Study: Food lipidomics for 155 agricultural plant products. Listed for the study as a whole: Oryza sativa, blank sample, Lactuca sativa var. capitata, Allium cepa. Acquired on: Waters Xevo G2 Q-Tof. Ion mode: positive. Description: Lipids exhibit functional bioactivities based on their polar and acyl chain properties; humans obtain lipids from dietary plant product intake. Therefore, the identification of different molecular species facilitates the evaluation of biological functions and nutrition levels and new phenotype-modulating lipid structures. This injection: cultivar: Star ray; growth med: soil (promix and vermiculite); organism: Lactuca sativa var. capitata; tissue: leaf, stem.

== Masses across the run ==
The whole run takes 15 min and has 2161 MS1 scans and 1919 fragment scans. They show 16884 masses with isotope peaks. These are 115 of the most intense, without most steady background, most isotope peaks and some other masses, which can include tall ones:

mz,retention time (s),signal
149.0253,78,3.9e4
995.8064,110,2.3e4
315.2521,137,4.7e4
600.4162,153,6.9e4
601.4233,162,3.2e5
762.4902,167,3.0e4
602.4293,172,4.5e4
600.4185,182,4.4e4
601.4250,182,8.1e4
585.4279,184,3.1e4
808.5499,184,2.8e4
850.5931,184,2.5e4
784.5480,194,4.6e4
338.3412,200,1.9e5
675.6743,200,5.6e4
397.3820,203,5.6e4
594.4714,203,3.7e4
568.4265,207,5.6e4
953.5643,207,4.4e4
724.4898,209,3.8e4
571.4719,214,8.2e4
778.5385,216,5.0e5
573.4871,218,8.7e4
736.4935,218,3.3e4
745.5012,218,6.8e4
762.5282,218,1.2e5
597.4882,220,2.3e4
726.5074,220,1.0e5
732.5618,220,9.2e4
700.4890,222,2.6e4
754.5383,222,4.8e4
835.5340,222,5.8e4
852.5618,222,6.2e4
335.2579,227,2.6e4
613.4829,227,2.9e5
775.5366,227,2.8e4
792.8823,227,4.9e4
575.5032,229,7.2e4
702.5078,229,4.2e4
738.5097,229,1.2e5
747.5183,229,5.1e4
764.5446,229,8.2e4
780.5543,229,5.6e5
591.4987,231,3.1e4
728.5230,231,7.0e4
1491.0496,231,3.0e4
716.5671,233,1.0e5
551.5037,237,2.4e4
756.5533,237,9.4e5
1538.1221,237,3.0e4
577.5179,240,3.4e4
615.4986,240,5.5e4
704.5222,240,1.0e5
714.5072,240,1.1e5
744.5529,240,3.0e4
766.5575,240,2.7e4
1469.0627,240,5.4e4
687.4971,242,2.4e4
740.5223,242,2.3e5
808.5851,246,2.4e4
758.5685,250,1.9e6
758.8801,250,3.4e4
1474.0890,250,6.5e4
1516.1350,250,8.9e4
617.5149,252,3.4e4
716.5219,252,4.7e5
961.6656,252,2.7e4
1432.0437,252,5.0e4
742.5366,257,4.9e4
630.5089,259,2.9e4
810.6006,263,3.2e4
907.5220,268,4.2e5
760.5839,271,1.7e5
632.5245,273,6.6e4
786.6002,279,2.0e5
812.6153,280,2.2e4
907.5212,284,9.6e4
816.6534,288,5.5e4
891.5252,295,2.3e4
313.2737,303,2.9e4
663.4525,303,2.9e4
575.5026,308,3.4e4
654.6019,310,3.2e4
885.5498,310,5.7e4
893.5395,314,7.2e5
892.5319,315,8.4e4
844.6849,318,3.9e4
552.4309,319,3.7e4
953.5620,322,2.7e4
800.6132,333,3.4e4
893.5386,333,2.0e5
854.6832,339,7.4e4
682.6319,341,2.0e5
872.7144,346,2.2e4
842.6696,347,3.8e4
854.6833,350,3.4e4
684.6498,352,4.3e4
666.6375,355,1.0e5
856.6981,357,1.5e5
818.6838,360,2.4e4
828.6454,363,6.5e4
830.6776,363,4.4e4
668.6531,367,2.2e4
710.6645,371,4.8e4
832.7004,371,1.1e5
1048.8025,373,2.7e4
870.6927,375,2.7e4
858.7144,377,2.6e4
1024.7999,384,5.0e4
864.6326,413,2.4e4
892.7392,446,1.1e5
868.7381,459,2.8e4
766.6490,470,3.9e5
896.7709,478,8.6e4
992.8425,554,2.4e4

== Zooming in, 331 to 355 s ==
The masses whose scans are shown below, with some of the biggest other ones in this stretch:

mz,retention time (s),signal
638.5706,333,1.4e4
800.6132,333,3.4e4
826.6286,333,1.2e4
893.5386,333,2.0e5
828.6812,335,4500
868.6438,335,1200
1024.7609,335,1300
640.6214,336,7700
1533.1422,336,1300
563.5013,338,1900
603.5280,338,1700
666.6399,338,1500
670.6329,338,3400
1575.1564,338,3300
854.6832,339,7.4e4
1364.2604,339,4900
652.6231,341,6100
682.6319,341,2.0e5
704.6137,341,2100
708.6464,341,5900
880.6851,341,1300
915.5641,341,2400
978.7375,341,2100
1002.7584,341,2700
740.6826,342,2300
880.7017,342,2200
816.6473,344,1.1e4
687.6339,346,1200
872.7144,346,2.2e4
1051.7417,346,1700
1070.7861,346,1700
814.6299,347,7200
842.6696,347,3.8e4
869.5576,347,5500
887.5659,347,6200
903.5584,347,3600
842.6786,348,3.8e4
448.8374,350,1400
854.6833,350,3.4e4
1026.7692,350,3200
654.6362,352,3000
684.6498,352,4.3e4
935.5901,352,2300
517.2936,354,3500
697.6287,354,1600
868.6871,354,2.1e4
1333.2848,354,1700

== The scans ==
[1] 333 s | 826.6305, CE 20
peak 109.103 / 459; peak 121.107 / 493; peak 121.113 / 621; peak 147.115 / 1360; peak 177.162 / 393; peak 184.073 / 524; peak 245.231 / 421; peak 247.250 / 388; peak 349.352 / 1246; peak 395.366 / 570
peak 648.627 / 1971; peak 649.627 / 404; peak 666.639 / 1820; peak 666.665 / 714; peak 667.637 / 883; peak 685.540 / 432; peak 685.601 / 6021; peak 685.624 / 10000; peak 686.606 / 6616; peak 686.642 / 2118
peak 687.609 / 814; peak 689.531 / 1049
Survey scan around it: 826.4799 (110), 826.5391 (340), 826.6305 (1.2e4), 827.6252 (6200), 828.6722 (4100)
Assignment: C47H89NO8P+; most likely C47H88NO8P as [M+H]+. No structure assigned. Confidence 0.75. Class: Glycerophospholipids.
Peak formulas, by exact mass:
- 109.103 C8H13+
- 184.073 C5H15NO4P+
- 395.366 C29H47+
- 649.627 C46H81O+
- 685.624 C42H86O4P+

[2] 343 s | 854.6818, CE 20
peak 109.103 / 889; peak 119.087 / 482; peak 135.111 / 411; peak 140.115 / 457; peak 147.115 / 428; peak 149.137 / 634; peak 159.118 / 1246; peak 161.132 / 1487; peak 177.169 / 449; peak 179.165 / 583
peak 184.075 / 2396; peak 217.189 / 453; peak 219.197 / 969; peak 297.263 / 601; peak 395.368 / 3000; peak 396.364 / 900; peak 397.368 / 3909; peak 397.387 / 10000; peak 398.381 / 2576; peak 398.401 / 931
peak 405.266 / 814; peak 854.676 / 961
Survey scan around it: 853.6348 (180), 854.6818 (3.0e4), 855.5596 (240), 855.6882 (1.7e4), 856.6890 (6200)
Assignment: Best ion formula, uncertain: C53H92NO7+. Confidence 0.75. Class: Steroids and steroid derivatives.
Peak formulas, by exact mass:
- 109.103 C8H13+
- 119.087 C9H11+
- 159.118 C12H15+
- 161.132 C12H17+
- 184.075 C12H10NO+
- 219.197 C12H27O3+
- 395.368 C29H47+
- 396.364 C28H46N+
- 397.368 C25H49O3+
- 397.387 C29H49+
- 398.381 C28H48N+
- 398.401 C25H52NO2+
- 405.266 C24H37O5+

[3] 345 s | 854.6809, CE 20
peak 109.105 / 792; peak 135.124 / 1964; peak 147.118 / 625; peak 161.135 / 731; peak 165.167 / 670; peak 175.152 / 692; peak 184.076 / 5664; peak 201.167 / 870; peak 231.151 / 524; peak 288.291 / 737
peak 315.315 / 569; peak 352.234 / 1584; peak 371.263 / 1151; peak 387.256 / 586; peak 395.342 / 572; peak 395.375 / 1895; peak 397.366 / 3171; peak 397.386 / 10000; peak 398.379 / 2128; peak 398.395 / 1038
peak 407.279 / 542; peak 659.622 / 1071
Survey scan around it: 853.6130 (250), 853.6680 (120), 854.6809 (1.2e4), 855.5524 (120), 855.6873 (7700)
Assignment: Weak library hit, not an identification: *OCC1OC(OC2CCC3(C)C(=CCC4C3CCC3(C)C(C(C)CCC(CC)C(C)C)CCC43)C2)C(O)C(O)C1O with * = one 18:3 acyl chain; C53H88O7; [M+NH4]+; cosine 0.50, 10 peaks.

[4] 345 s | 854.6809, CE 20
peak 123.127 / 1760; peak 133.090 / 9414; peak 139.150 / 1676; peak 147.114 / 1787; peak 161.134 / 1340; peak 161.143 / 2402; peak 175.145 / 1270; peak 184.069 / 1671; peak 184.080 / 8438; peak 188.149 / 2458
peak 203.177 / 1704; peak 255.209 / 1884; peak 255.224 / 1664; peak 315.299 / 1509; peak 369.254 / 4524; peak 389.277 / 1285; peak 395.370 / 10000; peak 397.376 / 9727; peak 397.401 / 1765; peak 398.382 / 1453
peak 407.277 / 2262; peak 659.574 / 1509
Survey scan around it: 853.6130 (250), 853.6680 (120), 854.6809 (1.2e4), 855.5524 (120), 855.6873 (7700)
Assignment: Composition C53H92NO7+; not identified further. Confidence 0.94. Class: Steroids and steroid derivatives. This scan alone may not settle the call.
Peak formulas, by exact mass:
- 139.150 C10H19+
- 161.134 C12H17+
- 184.080 C5H14NO6+
- 255.209 C19H27+
- 369.254 C28H33+
- 395.370 C29H47+
- 397.401 C26H53O2+
- 659.574 C46H75O2+

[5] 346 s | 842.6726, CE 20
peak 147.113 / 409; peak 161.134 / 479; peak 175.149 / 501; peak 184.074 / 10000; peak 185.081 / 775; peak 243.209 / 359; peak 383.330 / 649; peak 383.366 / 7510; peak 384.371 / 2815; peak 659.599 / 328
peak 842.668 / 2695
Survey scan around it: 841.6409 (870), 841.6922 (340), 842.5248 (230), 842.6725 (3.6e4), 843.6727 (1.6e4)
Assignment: C48H93NO8P+; most likely C48H92NO8P as [M+H]+. No structure assigned. Confidence 0.92. Class: Glycerophospholipids. This scan alone may not settle the call.
Peak formulas, by exact mass:
- 175.149 C13H19+
- 185.081 C9H13O4+
- 383.330 C27H43O+
- 383.366 C28H47+
- 842.668 C48H93NO8P+ (precursor)

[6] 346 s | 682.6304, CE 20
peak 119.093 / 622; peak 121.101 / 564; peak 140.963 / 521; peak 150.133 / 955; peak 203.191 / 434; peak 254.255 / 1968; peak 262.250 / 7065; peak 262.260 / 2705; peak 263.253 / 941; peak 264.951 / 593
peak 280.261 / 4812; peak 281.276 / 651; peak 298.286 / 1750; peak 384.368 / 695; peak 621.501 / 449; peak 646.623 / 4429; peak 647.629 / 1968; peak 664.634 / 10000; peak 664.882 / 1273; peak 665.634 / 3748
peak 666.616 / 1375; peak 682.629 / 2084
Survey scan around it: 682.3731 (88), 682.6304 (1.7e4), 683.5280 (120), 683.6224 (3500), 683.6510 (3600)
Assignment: Composition C42H84NO5+; not identified further. This scan alone may not settle the call. Some main peaks are unassigned, so the spectrum may be mixed.

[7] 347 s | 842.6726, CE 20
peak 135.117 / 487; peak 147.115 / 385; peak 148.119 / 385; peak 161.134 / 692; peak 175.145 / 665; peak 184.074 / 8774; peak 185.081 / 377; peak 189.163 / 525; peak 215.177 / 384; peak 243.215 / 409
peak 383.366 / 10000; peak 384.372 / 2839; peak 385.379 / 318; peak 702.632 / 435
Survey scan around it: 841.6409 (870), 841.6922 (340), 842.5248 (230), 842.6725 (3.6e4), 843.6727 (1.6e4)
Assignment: C48H93NO8P+; most likely C48H92NO8P as [M+H]+. No structure assigned. Confidence 0.83. Class: Glycerophospholipids. This scan alone may not settle the call.
Peak formulas, by exact mass:
- 135.117 C10H15+
- 161.134 C12H17+
- 189.163 C14H21+
- 383.366 C28H47+

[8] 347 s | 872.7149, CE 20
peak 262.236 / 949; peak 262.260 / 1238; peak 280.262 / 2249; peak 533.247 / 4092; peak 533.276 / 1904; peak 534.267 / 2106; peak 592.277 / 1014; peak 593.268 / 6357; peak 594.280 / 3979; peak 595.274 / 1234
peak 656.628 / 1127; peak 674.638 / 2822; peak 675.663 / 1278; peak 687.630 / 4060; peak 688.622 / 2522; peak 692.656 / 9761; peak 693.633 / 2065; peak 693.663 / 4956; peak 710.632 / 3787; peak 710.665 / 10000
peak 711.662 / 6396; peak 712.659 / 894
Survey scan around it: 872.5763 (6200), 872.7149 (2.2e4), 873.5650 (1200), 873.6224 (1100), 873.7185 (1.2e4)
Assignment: Probably HexCer 44:1;O4, C50H97NO10, as [M+H]+. Confidence 0.75.
Peak formulas, by exact mass:
- 262.236 C14H32NO3+
- 280.262 C18H34NO+
- 675.663 C45H87O3+
- 692.656 C44H86NO4+
- 693.633 C44H85O5+
- 710.632 C43H84NO6+
- 710.665 C44H88NO5+
- 711.662 C48H87O3+
- 712.659 C47H86NO3+

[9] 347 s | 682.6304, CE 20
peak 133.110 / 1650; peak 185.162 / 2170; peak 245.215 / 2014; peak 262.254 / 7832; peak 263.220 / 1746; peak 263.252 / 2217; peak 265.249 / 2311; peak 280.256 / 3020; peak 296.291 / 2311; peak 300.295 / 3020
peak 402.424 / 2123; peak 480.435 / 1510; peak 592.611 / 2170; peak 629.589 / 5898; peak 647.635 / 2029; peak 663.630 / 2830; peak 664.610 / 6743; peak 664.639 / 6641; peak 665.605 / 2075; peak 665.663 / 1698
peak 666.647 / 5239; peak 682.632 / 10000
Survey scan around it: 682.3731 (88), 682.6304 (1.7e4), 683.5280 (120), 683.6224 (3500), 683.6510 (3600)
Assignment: Composition C42H84NO5+; not identified further. This scan alone may not settle the call.

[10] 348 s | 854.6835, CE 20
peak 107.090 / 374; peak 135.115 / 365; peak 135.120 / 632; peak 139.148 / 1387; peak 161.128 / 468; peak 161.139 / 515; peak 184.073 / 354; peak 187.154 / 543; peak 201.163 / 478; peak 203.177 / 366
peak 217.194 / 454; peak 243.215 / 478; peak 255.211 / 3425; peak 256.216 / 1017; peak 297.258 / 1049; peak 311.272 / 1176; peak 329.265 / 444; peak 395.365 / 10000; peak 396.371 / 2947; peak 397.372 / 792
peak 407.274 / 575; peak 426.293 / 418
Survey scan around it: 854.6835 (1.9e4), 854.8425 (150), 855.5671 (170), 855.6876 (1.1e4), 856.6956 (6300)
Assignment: C53H92NO7+; most likely C53H88O7 as [M+NH4]+. No structure assigned. Confidence 0.92. Class: Steroids and steroid derivatives.
Peak formulas, by exact mass:
- 139.148 C10H19+
- 201.163 C15H21+
- 217.194 C16H25+
- 255.211 C19H27+
- 297.258 C22H33+
- 311.272 C23H35+
- 395.365 C29H47+
- 407.274 C31H35+
Ranked candidates for C53H88O7 [M+NH4]+:
- C=C(C)C(CC)CCC(C)C1CCC2C3CC=C4CC(OC5OC(COC(=O)CCCCCCCC=CCC=CCCCCC)C(O)C(O)C5O)CCC4(C)C3CCC12C (10%)
- CCCCCCC=CCC=CCCCCCCCC(=O)OCC1OC(OC2CCC3(C)C(=CCC4C3CCC3(C)C(C(C)C=CC(C)C(C)C)CCC43)C2)C(O)C(O)C1O (6%)
- none of these (84%)

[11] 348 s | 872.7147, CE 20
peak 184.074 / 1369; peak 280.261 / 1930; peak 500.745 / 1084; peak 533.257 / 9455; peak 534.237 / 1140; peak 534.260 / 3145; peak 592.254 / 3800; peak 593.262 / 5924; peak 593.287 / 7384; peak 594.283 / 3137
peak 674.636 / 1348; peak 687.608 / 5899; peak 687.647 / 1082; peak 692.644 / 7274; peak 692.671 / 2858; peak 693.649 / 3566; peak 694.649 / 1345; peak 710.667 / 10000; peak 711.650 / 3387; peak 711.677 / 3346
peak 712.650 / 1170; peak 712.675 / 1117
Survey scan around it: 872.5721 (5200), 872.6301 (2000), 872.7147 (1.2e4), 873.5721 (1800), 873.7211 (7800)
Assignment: C50H98NO10+; most likely C50H97NO10 as [M+H]+. No structure assigned. Confidence 0.86. Class: Sphingolipids. This scan alone may not settle the call.
Peak formulas, by exact mass:
- 280.261 C18H34NO+
- 687.608 C41H83O7+
- 687.647 C42H87O6+
- 692.671 C48H86NO+
- 694.649 C47H84NO2+
- 710.667 C44H88NO5+
- 711.650 C44H87O6+
- 712.650 C43H86NO6+
- 712.675 C44H90NO5+

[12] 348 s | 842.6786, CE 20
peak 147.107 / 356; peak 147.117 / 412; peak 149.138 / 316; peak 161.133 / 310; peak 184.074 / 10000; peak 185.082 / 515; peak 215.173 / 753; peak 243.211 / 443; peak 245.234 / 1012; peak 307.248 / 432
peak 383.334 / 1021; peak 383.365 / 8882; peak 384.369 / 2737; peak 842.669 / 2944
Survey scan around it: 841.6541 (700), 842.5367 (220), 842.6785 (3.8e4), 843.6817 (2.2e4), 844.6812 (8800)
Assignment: Not annotated.

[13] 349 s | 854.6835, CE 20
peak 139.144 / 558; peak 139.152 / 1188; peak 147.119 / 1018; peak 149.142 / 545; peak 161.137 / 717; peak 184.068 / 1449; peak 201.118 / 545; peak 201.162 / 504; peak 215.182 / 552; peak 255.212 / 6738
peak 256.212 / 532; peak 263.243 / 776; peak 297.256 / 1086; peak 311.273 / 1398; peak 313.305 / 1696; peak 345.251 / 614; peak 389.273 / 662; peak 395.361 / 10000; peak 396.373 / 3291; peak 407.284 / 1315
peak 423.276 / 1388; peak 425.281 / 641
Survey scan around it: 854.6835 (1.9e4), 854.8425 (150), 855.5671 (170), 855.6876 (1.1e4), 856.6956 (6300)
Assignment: Composition C53H92NO7+; not identified further. Some main peaks are unassigned, so the spectrum may be mixed.

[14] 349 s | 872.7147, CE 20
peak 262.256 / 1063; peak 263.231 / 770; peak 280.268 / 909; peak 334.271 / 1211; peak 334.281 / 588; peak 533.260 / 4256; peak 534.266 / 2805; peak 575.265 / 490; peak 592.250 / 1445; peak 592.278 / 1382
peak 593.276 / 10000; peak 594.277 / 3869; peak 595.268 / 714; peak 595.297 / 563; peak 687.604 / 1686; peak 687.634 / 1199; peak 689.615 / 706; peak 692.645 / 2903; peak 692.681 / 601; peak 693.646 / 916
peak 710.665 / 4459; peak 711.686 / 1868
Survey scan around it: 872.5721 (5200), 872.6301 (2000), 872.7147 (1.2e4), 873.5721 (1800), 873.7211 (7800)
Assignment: Composition C50H98NO10+; not identified further. This scan alone may not settle the call.

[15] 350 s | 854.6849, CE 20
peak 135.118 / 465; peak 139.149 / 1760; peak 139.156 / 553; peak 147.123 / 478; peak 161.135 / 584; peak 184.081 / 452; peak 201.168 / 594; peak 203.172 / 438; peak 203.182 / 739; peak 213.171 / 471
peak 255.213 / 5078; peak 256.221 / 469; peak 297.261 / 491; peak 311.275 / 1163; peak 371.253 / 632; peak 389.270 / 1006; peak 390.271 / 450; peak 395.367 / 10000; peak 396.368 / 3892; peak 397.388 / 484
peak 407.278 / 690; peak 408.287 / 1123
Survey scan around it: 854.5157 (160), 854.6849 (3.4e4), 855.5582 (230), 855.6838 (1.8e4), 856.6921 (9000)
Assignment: C53H92NO7+; most likely C53H88O7 as [M+NH4]+. No structure assigned. Confidence 0.92. Class: Steroids and steroid derivatives.
Peak formulas, by exact mass:
- 135.118 C10H15+
- 139.149 C10H19+
- 184.081 C5H14NO6+
- 255.213 C19H27+
- 311.275 C23H35+
- 389.270 C24H37O4+
- 395.367 C29H47+
- 408.287 C27H38NO2+
Ranked candidates for C53H88O7 [M+NH4]+:
- C=C(C)C(CC)CCC(C)C1CCC2C3CC=C4CC(OC5OC(COC(=O)CCCCCCCC=CCC=CCCCCC)C(O)C(O)C5O)CCC4(C)C3CCC12C (10%)
- CCCCCCC=CCC=CCCCCCCCC(=O)OCC1OC(OC2CCC3(C)C(=CCC4C3CCC3(C)C(C(C)C=CC(C)C(C)C)CCC43)C2)C(O)C(O)C1O (6%)
- none of these (84%)

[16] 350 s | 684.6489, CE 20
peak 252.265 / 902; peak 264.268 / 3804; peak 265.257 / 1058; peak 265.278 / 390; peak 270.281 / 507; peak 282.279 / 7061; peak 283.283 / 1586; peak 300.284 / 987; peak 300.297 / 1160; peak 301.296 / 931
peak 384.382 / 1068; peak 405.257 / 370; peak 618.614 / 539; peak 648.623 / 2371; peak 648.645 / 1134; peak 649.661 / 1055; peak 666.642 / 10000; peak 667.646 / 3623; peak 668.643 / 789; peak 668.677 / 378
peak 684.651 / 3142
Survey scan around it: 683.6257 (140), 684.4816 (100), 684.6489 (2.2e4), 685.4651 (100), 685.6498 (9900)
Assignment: A weak lead: Cer 42:0;O4, C42H85NO5, [M+H]+. Confidence 0.51.
Peak formulas, by exact mass:
- 264.268 C18H34N+
- 270.281 C17H36NO+
- 282.279 C18H36NO+
- 384.382 C24H50NO2+
- 618.614 C41H80NO2+
- 648.623 C42H82NO3+ loss of 2 H2O
- 666.642 C42H84NO4+ loss of H2O
- 684.651 C42H86NO5+ (precursor)

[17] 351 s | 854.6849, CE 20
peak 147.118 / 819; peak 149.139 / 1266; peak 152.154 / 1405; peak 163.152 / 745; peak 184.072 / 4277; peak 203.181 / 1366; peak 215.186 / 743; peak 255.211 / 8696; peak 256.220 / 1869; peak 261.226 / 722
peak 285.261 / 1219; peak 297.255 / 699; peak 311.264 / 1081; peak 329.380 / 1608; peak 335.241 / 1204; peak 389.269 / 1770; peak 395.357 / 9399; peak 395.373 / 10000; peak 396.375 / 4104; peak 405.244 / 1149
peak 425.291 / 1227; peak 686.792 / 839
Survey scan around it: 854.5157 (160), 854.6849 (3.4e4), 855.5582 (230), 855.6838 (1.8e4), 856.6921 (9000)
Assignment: Low-mass fragments fit 149.139 C5H17N4O+.

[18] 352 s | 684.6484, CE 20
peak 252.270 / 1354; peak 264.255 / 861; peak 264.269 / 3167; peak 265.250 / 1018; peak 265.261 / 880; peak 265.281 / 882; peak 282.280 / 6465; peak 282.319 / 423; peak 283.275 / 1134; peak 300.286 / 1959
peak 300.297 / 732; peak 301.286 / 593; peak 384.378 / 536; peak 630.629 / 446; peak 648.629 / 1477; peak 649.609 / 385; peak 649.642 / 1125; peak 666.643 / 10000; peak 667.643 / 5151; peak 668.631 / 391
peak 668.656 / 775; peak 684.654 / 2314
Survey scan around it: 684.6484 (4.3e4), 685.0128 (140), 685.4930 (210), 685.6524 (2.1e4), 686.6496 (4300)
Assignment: A weak lead: Cer 42:0;O4, C42H85NO5, [M+H]+. Confidence 0.51.
Peak formulas, by exact mass:
- 252.270 C17H34N+
- 264.269 C18H34N+
- 265.250 C18H33O+
- 282.280 C18H36NO+
- 300.286 C18H38NO2+
- 301.286 C22H37+
- 648.629 C42H82NO3+ loss of 2 H2O
- 666.643 C42H84NO4+ loss of H2O
- 684.654 C42H86NO5+ (precursor)

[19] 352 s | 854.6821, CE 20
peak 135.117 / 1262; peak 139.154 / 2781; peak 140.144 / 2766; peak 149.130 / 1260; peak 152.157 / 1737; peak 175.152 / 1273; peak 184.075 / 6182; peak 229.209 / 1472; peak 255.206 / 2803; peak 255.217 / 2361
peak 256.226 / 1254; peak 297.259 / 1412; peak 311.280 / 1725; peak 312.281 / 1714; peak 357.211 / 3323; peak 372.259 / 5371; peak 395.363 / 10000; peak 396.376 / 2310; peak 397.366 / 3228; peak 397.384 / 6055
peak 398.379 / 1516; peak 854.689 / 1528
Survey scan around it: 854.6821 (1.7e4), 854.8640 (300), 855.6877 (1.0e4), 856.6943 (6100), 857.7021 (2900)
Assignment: Low-mass fragments fit 140.144 C9H18N+.

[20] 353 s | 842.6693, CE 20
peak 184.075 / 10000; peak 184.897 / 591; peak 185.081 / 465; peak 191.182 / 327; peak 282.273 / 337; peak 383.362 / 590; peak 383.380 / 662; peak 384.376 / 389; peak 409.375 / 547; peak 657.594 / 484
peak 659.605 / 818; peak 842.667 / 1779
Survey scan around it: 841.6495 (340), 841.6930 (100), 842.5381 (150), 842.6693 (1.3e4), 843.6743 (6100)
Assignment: Best ion formula, uncertain: C48H93NO8P+. Confidence 0.58. Class: Glycerophospholipids.

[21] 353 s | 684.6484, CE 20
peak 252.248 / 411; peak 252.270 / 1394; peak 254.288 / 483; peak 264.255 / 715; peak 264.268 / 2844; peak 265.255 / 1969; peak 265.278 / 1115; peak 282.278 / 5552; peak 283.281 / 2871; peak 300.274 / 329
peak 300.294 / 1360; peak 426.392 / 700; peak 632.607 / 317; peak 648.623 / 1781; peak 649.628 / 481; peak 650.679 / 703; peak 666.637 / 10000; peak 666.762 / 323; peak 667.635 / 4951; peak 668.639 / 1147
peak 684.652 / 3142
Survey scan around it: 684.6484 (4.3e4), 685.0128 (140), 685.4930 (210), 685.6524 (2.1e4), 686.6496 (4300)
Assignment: C42H86NO5+; most likely C42H85NO5 as [M+H]+. No structure assigned. Confidence 0.96. Class: Sphingolipids.
Peak formulas, by exact mass:
- 252.270 C17H34N+
- 264.268 C18H34N+
- 265.255 C18H33O+
- 282.278 C18H36NO+
- 426.392 C26H52NO3+
- 648.623 C42H82NO3+ loss of 2 H2O
- 666.637 C42H84NO4+ loss of H2O
- 684.652 C42H86NO5+ (precursor)

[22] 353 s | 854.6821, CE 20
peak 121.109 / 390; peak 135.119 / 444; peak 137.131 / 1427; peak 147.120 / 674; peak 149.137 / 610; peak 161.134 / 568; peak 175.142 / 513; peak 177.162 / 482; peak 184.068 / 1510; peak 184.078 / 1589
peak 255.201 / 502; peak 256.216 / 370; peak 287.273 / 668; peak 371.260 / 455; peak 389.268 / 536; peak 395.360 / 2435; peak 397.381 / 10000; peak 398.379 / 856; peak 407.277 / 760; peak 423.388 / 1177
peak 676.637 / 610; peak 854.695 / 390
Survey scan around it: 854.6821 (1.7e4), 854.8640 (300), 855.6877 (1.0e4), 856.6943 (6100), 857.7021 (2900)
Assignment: C53H92NO7+; most likely C53H88O7 as [M+NH4]+. No structure assigned. Confidence 0.75. Class: Steroids and steroid derivatives.
Peak formulas, by exact mass:
- 137.131 C10H17+
- 161.134 C12H17+
- 177.162 C13H21+
- 184.078 C12H10NO+
- 287.273 C21H35+
- 371.260 C24H35O3+
- 389.268 C24H37O4+
- 397.381 C29H49+
- 398.379 C28H48N+
- 676.637 C47H82NO+
- 854.695 C53H92NO7+ (precursor)
Ranked candidates for C53H88O7 [M+NH4]+:
- CCC=CCC=CCC=CCCCCCCCC(=O)OCC1OC(OC2CCC3(C)C(=CCC4C3CCC3(C)C(C(C)CCC(CC)C(C)C)CCC43)C2)C(O)C(O)C1O (6%)
- CCCCCCC=CCC=CCCCCCCCC(=O)OCC1OC(OC2CCC3(C)C(=CCC4C3CCC3(C)C(C(C)C=CC(C)C(C)C)CCC43)C2)C(O)C(O)C1O (4%)
- none of these (90%)

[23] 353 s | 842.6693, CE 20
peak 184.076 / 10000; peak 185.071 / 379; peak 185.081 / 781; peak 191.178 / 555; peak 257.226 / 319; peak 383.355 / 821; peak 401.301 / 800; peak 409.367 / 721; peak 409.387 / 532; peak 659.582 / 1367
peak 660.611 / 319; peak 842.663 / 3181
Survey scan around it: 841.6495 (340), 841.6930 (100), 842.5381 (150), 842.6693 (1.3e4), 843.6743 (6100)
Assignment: C48H93NO8P+; most likely C48H92NO8P as [M+H]+. No structure assigned. Confidence 0.92. Class: Glycerophospholipids. This scan alone may not settle the call.
Peak formulas, by exact mass:
- 184.076 C12H10NO+
- 191.178 C14H23+
- 409.367 C26H49O3+
- 409.387 C30H49+
- 842.663 C48H93NO8P+ (precursor)

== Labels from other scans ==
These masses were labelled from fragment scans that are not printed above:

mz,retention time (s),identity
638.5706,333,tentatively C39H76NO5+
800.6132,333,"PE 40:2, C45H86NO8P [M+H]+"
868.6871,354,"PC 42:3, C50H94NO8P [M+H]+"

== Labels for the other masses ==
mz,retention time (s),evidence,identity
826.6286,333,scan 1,probably C47H88NO8P [M+H]+
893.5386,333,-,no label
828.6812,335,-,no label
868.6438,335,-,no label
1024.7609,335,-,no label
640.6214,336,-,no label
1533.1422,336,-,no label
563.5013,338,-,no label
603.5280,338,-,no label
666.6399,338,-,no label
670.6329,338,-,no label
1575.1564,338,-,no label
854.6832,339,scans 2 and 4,tentatively C53H92NO7+
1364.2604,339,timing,probably [2M+H]+ of the molecule that gives 682.6319 (C42H83NO5)
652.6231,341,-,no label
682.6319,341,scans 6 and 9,"probably C42H84NO5+ (the spectrum may be mixed), which with 704.6137 and 1364.2604 fits [M+H]+ of C42H83NO5"
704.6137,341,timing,probably [M+Na]+ of the molecule that gives 682.6319 (C42H83NO5)
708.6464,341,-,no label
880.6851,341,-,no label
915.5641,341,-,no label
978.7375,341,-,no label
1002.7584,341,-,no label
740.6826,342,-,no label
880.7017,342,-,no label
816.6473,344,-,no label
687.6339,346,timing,probably an in-source fragment of the molecule that gives 872.7144 (likely HexCer 44:1;O4)
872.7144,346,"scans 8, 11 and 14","likely HexCer 44:1;O4, C50H97NO10 [M+H]+"
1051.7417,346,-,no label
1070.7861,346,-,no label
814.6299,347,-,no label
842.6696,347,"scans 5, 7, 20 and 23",probably C48H92NO8P [M+H]+
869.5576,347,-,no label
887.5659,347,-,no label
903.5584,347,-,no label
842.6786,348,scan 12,no label
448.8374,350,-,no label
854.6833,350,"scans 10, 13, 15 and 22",probably C53H88O7 [M+NH4]+
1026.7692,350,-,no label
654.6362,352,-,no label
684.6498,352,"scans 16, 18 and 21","tentatively Cer 42:0;O4, C42H85NO5 [M+H]+"
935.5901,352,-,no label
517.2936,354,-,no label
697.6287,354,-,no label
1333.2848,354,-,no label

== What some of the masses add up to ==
- At 341 s, 3 masses probably come from one molecule, C42H83NO5: 682.6319 [M+H]+, 704.6137 [M+Na]+ and 1364.2604 [2M+H]+.
- At 346 s, 2 masses probably come from one molecule, likely HexCer 44:1;O4 (C50H97NO10): 872.7144 [M+H]+ and 687.6339 fragment.